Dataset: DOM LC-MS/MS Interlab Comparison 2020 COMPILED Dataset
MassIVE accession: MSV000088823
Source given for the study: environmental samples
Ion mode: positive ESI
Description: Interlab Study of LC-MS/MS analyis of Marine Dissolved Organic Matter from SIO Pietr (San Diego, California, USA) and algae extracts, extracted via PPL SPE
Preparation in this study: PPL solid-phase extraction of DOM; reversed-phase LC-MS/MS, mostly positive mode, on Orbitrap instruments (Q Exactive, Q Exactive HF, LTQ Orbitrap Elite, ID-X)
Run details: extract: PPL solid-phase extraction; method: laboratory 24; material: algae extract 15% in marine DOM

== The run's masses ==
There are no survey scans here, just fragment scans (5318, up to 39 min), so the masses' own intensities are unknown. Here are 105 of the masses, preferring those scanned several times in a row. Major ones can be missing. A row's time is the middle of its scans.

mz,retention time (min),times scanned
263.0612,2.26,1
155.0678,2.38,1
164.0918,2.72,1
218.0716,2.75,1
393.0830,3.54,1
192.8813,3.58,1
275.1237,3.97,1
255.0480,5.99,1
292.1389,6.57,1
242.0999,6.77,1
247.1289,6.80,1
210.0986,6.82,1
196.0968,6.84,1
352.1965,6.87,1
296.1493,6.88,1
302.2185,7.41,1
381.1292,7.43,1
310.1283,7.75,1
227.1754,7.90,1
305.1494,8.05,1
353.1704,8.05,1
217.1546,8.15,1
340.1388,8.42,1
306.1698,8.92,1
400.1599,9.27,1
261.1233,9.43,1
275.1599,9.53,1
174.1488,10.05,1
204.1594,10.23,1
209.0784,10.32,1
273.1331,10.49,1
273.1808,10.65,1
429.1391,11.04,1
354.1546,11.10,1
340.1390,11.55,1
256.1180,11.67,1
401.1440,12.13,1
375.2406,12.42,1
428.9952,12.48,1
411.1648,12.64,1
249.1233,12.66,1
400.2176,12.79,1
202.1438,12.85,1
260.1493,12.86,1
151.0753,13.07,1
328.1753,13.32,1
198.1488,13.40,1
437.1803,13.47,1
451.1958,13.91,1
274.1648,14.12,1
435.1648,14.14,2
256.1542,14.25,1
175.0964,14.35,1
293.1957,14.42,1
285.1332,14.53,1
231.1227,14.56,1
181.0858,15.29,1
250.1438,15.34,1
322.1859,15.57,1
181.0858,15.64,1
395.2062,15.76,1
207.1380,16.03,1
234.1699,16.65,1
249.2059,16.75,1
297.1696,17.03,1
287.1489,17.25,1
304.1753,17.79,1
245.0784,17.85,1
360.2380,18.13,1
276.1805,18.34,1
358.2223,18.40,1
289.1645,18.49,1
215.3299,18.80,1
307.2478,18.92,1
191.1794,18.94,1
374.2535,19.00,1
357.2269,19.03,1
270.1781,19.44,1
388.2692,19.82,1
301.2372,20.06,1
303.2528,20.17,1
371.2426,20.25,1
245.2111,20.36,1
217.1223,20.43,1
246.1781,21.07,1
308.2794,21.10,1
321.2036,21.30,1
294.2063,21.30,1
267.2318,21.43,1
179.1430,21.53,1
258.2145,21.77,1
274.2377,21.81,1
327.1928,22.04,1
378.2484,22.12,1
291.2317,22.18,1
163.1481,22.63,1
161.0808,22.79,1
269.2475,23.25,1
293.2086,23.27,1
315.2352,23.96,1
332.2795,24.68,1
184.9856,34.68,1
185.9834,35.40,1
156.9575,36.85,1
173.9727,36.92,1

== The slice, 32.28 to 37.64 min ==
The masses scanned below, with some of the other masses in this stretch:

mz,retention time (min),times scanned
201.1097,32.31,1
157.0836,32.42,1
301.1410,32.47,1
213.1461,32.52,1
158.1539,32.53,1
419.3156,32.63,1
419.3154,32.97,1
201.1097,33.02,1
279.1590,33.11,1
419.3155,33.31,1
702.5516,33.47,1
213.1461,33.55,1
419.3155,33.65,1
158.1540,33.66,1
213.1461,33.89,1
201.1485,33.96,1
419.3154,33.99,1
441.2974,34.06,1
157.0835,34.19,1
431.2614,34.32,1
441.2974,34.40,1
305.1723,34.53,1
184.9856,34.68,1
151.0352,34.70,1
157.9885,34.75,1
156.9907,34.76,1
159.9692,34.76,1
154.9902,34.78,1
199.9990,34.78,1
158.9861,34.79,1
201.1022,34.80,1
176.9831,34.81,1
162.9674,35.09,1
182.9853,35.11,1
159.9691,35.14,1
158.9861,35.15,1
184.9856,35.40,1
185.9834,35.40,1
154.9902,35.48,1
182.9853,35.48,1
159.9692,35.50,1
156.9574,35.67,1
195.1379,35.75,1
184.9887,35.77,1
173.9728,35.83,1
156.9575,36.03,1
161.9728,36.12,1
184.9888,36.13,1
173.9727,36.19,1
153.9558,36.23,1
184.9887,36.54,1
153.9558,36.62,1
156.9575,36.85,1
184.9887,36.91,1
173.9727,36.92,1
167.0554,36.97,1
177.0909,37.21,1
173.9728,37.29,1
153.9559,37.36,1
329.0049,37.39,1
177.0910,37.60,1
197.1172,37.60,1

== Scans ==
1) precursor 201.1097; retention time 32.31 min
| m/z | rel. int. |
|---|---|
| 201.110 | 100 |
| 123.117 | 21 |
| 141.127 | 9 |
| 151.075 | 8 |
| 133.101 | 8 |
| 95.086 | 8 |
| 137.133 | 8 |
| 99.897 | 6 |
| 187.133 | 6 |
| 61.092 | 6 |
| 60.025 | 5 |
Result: Ion formula probably C8H18NaO4+. A better scan would help confirm this.

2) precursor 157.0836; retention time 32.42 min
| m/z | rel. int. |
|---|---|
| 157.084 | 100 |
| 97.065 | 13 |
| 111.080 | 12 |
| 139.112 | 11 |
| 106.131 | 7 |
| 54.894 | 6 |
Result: Ion formula probably C6H14NaO3+. A better scan would help confirm this.

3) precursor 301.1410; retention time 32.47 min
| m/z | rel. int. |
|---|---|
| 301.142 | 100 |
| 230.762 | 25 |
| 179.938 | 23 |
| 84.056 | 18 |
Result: Ion formula C16H22NaO4+; adduct and structure open. Another ion of the same compound would help confirm this.

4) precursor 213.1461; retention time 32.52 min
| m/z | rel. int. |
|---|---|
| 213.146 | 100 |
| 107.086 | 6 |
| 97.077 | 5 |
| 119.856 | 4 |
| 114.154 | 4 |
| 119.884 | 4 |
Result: Ion formula C10H22NaO3+; adduct and structure open. Another ion of the same compound would help confirm this.

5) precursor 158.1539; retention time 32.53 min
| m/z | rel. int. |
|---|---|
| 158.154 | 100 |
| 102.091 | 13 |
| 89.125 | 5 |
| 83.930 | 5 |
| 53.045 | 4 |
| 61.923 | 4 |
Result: Ion C9H20NO+, likely [M+H]+ of C9H19NO; structure open.

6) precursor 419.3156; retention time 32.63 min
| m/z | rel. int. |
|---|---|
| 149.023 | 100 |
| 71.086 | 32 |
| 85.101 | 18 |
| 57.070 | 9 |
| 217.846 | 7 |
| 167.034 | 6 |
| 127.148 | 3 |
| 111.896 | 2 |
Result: Candidate ion formulas, none certain: C26H43O4+ 0.86. Under C26H43O4+: assigned ions: 167.034 C8H7O4+, 149.023 C8H5O3+, 85.101 C6H13+, 71.086 C5H11+, 57.070 C4H9+. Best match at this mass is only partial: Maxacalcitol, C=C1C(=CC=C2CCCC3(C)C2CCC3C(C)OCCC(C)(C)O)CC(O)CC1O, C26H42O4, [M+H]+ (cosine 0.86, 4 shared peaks). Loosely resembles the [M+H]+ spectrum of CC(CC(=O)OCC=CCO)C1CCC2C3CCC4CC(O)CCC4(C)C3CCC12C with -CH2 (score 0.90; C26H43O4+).

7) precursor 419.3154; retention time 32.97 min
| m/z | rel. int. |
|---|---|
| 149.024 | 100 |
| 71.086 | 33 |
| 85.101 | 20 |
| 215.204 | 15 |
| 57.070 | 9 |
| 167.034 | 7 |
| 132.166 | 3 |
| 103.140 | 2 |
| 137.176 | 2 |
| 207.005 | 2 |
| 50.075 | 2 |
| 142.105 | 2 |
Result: Candidate ion formulas, none certain: C26H43O4+ 0.90. The first would be C26H42O4 as [M+H]+. Under C26H43O4+: fragments: 167.034 C8H7O4+, 149.024 C8H5O3+, 85.101 C6H13+, 71.086 C5H11+, 57.070 C4H9+. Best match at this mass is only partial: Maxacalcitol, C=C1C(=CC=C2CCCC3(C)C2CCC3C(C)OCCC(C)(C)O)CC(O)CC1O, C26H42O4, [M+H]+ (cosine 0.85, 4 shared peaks).

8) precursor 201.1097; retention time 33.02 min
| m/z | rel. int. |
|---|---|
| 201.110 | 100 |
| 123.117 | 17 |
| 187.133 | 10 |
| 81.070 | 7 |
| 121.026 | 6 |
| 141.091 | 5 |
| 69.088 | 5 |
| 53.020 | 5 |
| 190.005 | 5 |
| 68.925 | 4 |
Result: Ion formula probably C8H18NaO4+. This spectrum alone may not be enough to confirm it.

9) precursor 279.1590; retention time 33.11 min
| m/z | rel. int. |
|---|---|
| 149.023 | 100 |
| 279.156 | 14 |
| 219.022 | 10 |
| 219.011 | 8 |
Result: Ion C16H23O4+, likely [M+H]+ of C16H22O4; structure open. Confidence 0.85.
Peaks: 279.156 precursor; 149.023 C8H5O3+ loss of C8H18O
Ranked candidates for C16H22O4 [M+H]+: Dibutyl phthalate, CCCCOC(=O)c1ccccc1C(=O)OCCCC 0.26; Octyl hydrogen phthalate, CCCCCCCCOC(=O)c1ccccc1C(=O)O 0.06; Diisobutyl phthalate, CC(C)COC(=O)c1ccccc1C(=O)OCC(C)C 0.05; none of these 0.63

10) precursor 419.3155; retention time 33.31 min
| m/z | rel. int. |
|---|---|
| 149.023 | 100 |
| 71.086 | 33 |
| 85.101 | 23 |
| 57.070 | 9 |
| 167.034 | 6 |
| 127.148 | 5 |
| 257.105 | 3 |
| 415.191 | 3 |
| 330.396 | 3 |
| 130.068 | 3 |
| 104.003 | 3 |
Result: Candidate ion formulas, none certain: C26H43O4+ 0.88. Under C26H43O4+: assigned product ions: 167.034 C8H7O4+, 149.023 C8H5O3+, 127.148 C9H19+, 85.101 C6H13+, 71.086 C5H11+, 57.070 C4H9+. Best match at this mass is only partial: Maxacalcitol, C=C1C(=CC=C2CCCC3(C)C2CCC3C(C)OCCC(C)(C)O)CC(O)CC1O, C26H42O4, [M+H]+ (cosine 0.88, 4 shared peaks). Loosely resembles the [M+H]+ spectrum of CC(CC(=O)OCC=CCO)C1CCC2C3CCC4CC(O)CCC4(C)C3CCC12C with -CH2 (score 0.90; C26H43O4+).

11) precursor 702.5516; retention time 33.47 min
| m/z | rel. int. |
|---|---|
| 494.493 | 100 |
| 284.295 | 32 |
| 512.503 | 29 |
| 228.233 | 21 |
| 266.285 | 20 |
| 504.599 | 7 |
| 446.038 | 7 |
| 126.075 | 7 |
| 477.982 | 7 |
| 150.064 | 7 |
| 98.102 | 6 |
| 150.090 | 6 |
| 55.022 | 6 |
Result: Ion C39H76NO9+, likely [M+H]+ of C39H75NO9; structure open. Confidence 0.81. Class: Sphingolipids.
Peaks: 512.503 C32H66NO3+ loss of C7H10O6; 494.493 C32H64NO2+; 284.295 C18H38NO+; 266.285 C18H36N+; 228.233 C14H30NO+

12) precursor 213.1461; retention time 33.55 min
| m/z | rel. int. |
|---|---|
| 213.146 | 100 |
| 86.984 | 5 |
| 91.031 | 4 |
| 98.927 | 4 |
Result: Ion formula C10H22NaO3+; adduct and structure open. Another ion of the same compound would help confirm this.

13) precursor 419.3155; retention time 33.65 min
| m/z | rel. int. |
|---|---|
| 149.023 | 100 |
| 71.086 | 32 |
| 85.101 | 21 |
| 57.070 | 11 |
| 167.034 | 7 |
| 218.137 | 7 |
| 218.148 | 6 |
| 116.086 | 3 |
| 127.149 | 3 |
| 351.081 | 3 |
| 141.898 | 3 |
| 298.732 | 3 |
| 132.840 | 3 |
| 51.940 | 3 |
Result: Candidate ion formulas, none certain: C26H43O4+ 0.89. Under C26H43O4+: fragments: 167.034 C8H7O4+, 149.023 C8H5O3+, 85.101 C6H13+, 71.086 C5H11+, 57.070 C4H9+. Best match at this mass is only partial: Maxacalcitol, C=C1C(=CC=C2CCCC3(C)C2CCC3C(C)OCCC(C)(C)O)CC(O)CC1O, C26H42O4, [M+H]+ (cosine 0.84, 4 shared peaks). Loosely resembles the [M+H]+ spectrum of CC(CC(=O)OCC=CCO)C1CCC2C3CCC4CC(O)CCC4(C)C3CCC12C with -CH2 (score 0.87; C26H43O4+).

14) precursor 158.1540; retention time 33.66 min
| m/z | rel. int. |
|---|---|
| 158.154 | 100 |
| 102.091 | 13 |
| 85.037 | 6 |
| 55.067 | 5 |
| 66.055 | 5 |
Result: Ion C9H20NO+, likely [M+H]+ of C9H19NO; structure open.

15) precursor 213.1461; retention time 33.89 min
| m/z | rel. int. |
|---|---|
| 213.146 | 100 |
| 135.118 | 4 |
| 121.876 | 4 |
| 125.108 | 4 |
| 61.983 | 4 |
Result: Ion formula C10H22NaO3+; adduct and structure open. Another ion of the same compound would help confirm this.

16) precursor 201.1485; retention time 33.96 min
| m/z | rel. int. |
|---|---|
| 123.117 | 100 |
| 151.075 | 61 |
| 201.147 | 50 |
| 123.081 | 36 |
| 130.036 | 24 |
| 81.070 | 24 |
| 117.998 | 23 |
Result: Ion C11H21O3+, likely [M+H]+ of C11H20O3; structure open. Confidence 0.77.
Peaks: 201.147 precursor; 123.117 C9H15+ loss of C2H6O3; 123.081 C8H11O+; 81.070 C6H9+ loss of C5H12O3

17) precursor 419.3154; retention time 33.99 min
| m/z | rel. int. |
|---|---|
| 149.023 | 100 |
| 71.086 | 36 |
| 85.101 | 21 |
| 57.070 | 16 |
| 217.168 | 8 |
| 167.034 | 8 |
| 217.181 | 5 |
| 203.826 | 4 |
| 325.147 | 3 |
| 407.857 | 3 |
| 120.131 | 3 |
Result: Candidate ion formulas, none certain: C26H43O4+ 0.86. The first would be C26H42O4 as [M+H]+. Under C26H43O4+: fragment formulas: 217.181 C12H25O3+, 167.034 C8H7O4+, 149.023 C8H5O3+, 85.101 C6H13+, 71.086 C5H11+, 57.070 C4H9+. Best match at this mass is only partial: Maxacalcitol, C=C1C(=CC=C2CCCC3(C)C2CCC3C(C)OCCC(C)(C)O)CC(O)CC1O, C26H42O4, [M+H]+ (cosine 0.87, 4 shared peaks).

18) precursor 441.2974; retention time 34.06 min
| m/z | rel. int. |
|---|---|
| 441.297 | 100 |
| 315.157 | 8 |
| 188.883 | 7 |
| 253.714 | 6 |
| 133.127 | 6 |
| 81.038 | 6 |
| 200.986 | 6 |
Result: Ion formula C26H42NaO4+; adduct and structure open. Another ion of the same compound would help confirm this.

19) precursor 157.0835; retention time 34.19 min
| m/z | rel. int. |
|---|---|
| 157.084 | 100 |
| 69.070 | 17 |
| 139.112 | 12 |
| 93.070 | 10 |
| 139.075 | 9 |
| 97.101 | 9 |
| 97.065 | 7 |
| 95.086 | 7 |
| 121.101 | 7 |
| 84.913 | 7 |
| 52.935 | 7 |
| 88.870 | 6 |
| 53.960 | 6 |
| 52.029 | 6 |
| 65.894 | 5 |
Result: Ion formula probably C6H14NaO3+. This spectrum alone may not be enough to confirm it.

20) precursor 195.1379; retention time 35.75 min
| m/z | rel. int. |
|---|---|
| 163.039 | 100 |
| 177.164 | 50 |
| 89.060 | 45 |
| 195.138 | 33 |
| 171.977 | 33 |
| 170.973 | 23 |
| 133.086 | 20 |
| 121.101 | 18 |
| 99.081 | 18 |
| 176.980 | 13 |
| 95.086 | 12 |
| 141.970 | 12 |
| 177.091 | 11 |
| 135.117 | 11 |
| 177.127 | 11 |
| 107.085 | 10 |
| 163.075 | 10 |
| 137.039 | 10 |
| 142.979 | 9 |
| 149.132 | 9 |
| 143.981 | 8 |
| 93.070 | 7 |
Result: Ion C12H19O2+, likely [M+H]+ of C12H18O2; structure open. Some main peaks are unassigned, so the spectrum may be mixed.

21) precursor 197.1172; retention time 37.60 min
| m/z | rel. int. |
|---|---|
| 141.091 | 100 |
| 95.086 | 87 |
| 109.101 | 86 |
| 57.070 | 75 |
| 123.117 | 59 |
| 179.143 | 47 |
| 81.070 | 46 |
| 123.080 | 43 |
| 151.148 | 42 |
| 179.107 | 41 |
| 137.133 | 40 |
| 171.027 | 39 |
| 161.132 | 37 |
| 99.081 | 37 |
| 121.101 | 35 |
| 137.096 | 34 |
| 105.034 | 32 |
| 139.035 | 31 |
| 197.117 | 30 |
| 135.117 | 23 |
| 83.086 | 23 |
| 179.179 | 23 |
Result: Ion C11H17O3+, likely [M+H]+ of C11H16O3; structure open. Confidence 0.82.
Peaks: 197.117 precursor; 179.107 C11H15O2+ loss of H2O; 141.091 C8H13O2+ loss of C3H4O; 137.096 C9H13O+ loss of C2H4O2; 135.117 C10H15+ loss of CH2O3; 123.117 C9H15+ loss of C2H2O3; 123.080 C8H11O+ loss of C3H6O2; 121.101 C9H13+ loss of C2H4O3; 109.101 C8H13+ loss of C3H4O3; 105.034 C7H5O+; 99.081 C6H11O+ loss of C5H6O2; 95.086 C7H11+ loss of C4H6O3; 83.086 C6H11+ loss of C5H6O3; 81.070 C6H9+ loss of C5H8O3; 57.070 C4H9+ loss of C7H8O3

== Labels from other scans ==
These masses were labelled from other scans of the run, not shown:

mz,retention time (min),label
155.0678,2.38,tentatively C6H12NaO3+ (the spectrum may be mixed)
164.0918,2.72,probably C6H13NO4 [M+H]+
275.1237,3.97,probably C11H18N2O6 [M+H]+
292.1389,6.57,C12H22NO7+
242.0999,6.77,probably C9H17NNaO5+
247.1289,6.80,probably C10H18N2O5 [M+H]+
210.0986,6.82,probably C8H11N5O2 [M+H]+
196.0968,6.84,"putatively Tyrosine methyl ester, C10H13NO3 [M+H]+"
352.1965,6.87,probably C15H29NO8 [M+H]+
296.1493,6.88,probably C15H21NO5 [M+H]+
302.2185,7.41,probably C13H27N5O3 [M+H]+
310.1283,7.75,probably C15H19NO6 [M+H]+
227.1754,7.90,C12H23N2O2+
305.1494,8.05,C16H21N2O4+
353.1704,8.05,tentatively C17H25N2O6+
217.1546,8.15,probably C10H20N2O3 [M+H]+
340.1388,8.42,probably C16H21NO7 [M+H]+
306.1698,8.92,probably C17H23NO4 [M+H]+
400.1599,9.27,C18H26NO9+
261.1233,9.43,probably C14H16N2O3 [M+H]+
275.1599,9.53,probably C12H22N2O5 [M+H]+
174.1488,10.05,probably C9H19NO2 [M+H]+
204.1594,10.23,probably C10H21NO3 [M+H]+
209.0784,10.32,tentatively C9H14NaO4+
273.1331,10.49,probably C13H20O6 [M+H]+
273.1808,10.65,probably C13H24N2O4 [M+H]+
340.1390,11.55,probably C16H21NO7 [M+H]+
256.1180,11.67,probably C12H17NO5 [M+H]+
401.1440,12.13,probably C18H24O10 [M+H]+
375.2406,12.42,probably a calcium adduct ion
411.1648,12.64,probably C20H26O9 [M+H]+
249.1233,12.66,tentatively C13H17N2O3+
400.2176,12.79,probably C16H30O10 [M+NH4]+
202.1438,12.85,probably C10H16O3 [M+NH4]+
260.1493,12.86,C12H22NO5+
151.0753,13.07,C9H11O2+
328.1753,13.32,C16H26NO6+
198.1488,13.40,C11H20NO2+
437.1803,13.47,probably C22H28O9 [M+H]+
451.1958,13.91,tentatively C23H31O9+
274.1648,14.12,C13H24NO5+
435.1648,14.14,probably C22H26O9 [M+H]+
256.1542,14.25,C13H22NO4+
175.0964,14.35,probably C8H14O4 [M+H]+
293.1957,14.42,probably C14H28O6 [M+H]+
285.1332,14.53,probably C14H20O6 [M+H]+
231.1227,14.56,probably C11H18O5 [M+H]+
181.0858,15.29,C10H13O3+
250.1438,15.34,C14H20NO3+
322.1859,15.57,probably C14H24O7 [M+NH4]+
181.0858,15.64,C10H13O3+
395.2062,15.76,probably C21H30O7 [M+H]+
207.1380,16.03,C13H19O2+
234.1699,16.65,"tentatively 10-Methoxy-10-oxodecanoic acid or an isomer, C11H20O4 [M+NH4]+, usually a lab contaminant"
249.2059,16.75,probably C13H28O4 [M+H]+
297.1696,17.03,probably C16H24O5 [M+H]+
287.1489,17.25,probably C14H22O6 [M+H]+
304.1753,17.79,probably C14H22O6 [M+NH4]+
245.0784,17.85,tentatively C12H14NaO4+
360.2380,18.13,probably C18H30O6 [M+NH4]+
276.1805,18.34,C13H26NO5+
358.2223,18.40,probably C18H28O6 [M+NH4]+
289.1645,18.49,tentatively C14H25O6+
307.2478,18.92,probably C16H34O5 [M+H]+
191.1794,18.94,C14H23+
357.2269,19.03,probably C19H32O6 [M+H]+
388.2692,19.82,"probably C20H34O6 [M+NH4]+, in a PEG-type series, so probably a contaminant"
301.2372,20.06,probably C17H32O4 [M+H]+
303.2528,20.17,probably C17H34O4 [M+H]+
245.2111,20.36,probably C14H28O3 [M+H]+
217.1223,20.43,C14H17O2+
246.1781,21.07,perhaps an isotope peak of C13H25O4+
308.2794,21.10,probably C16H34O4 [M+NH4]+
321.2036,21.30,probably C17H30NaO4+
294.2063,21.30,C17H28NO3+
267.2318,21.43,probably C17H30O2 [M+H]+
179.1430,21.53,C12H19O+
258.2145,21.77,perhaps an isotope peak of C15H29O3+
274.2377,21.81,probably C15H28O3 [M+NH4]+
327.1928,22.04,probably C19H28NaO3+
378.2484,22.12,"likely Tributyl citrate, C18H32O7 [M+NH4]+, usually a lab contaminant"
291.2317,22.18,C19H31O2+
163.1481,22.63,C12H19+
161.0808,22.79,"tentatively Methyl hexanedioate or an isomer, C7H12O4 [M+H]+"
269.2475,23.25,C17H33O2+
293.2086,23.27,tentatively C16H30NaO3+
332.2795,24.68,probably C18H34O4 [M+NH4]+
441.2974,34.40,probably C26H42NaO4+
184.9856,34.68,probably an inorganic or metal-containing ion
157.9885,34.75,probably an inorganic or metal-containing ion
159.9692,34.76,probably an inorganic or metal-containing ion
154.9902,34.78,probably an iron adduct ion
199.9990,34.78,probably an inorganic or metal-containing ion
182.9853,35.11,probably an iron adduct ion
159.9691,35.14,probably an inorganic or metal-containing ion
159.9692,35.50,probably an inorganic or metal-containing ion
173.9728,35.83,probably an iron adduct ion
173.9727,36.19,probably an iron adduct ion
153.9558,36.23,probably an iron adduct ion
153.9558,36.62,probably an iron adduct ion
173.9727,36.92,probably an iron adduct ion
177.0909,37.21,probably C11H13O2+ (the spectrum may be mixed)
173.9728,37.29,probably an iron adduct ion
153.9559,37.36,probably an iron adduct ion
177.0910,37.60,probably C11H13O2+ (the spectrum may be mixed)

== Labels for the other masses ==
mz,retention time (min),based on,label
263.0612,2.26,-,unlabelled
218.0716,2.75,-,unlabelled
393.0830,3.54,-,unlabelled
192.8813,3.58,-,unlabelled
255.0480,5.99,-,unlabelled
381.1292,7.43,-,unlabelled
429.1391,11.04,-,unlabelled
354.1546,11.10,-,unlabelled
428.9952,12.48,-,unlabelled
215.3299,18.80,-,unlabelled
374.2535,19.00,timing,probably [M+NH4]+ of the molecule that gives 357.2269 (C19H32O6)
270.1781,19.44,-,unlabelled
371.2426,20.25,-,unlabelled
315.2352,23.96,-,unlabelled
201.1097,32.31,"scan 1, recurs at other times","tentatively C8H18NaO4+ (perhaps background, or a peak's tail)"
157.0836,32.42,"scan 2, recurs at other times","tentatively C6H14NaO3+ (perhaps background, or a peak's tail)"
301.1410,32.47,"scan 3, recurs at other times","probably C16H22NaO4+ (perhaps background, or a peak's tail)"
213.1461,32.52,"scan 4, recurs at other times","probably C10H22NaO3+ (perhaps background, or a peak's tail)"
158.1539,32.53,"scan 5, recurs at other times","probably C9H19NO [M+H]+ (perhaps background, or a peak's tail)"
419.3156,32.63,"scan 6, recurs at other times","unlabelled (perhaps background, or a peak's tail)"
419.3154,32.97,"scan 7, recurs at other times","unlabelled (perhaps background, or a peak's tail)"
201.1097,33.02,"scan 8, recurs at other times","tentatively C8H18NaO4+ (perhaps background, or a peak's tail)"
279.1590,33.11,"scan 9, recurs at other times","probably C16H22O4 [M+H]+ (perhaps background, or a peak's tail)"
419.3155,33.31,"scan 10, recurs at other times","unlabelled (perhaps background, or a peak's tail)"
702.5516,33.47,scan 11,probably C39H75NO9 [M+H]+
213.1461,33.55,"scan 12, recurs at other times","probably C10H22NaO3+ (perhaps background, or a peak's tail)"
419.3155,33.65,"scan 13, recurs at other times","unlabelled (perhaps background, or a peak's tail)"
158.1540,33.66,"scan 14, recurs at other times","probably C9H19NO [M+H]+ (perhaps background, or a peak's tail)"
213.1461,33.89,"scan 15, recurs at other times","probably C10H22NaO3+ (perhaps background, or a peak's tail)"
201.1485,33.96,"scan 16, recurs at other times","probably C11H20O3 [M+H]+ (perhaps background, or a peak's tail)"
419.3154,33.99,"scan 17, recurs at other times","unlabelled (perhaps background, or a peak's tail)"
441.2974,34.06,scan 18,probably C26H42NaO4+
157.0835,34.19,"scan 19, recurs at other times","tentatively C6H14NaO3+ (perhaps background, or a peak's tail)"
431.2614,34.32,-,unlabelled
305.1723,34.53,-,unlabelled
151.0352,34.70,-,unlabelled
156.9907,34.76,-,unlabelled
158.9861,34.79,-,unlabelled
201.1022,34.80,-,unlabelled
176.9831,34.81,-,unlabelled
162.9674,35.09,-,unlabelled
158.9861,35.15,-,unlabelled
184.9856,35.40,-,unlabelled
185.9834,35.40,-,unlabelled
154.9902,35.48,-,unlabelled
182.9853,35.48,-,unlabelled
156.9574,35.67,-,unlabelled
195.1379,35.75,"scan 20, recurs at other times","probably C12H18O2 [M+H]+ (the spectrum may be mixed) (perhaps background, or a peak's tail)"
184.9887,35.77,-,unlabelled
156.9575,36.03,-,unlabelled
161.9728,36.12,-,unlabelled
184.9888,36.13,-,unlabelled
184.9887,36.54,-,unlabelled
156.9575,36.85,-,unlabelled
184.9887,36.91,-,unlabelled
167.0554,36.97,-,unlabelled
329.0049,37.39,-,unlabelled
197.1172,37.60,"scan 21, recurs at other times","probably C11H16O3 [M+H]+ (perhaps background, or a peak's tail)"

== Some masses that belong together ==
- At 19.03 min, 2 masses probably come from one molecule, C19H32O6: 357.2269 [M+H]+ and 374.2535 [M+NH4]+.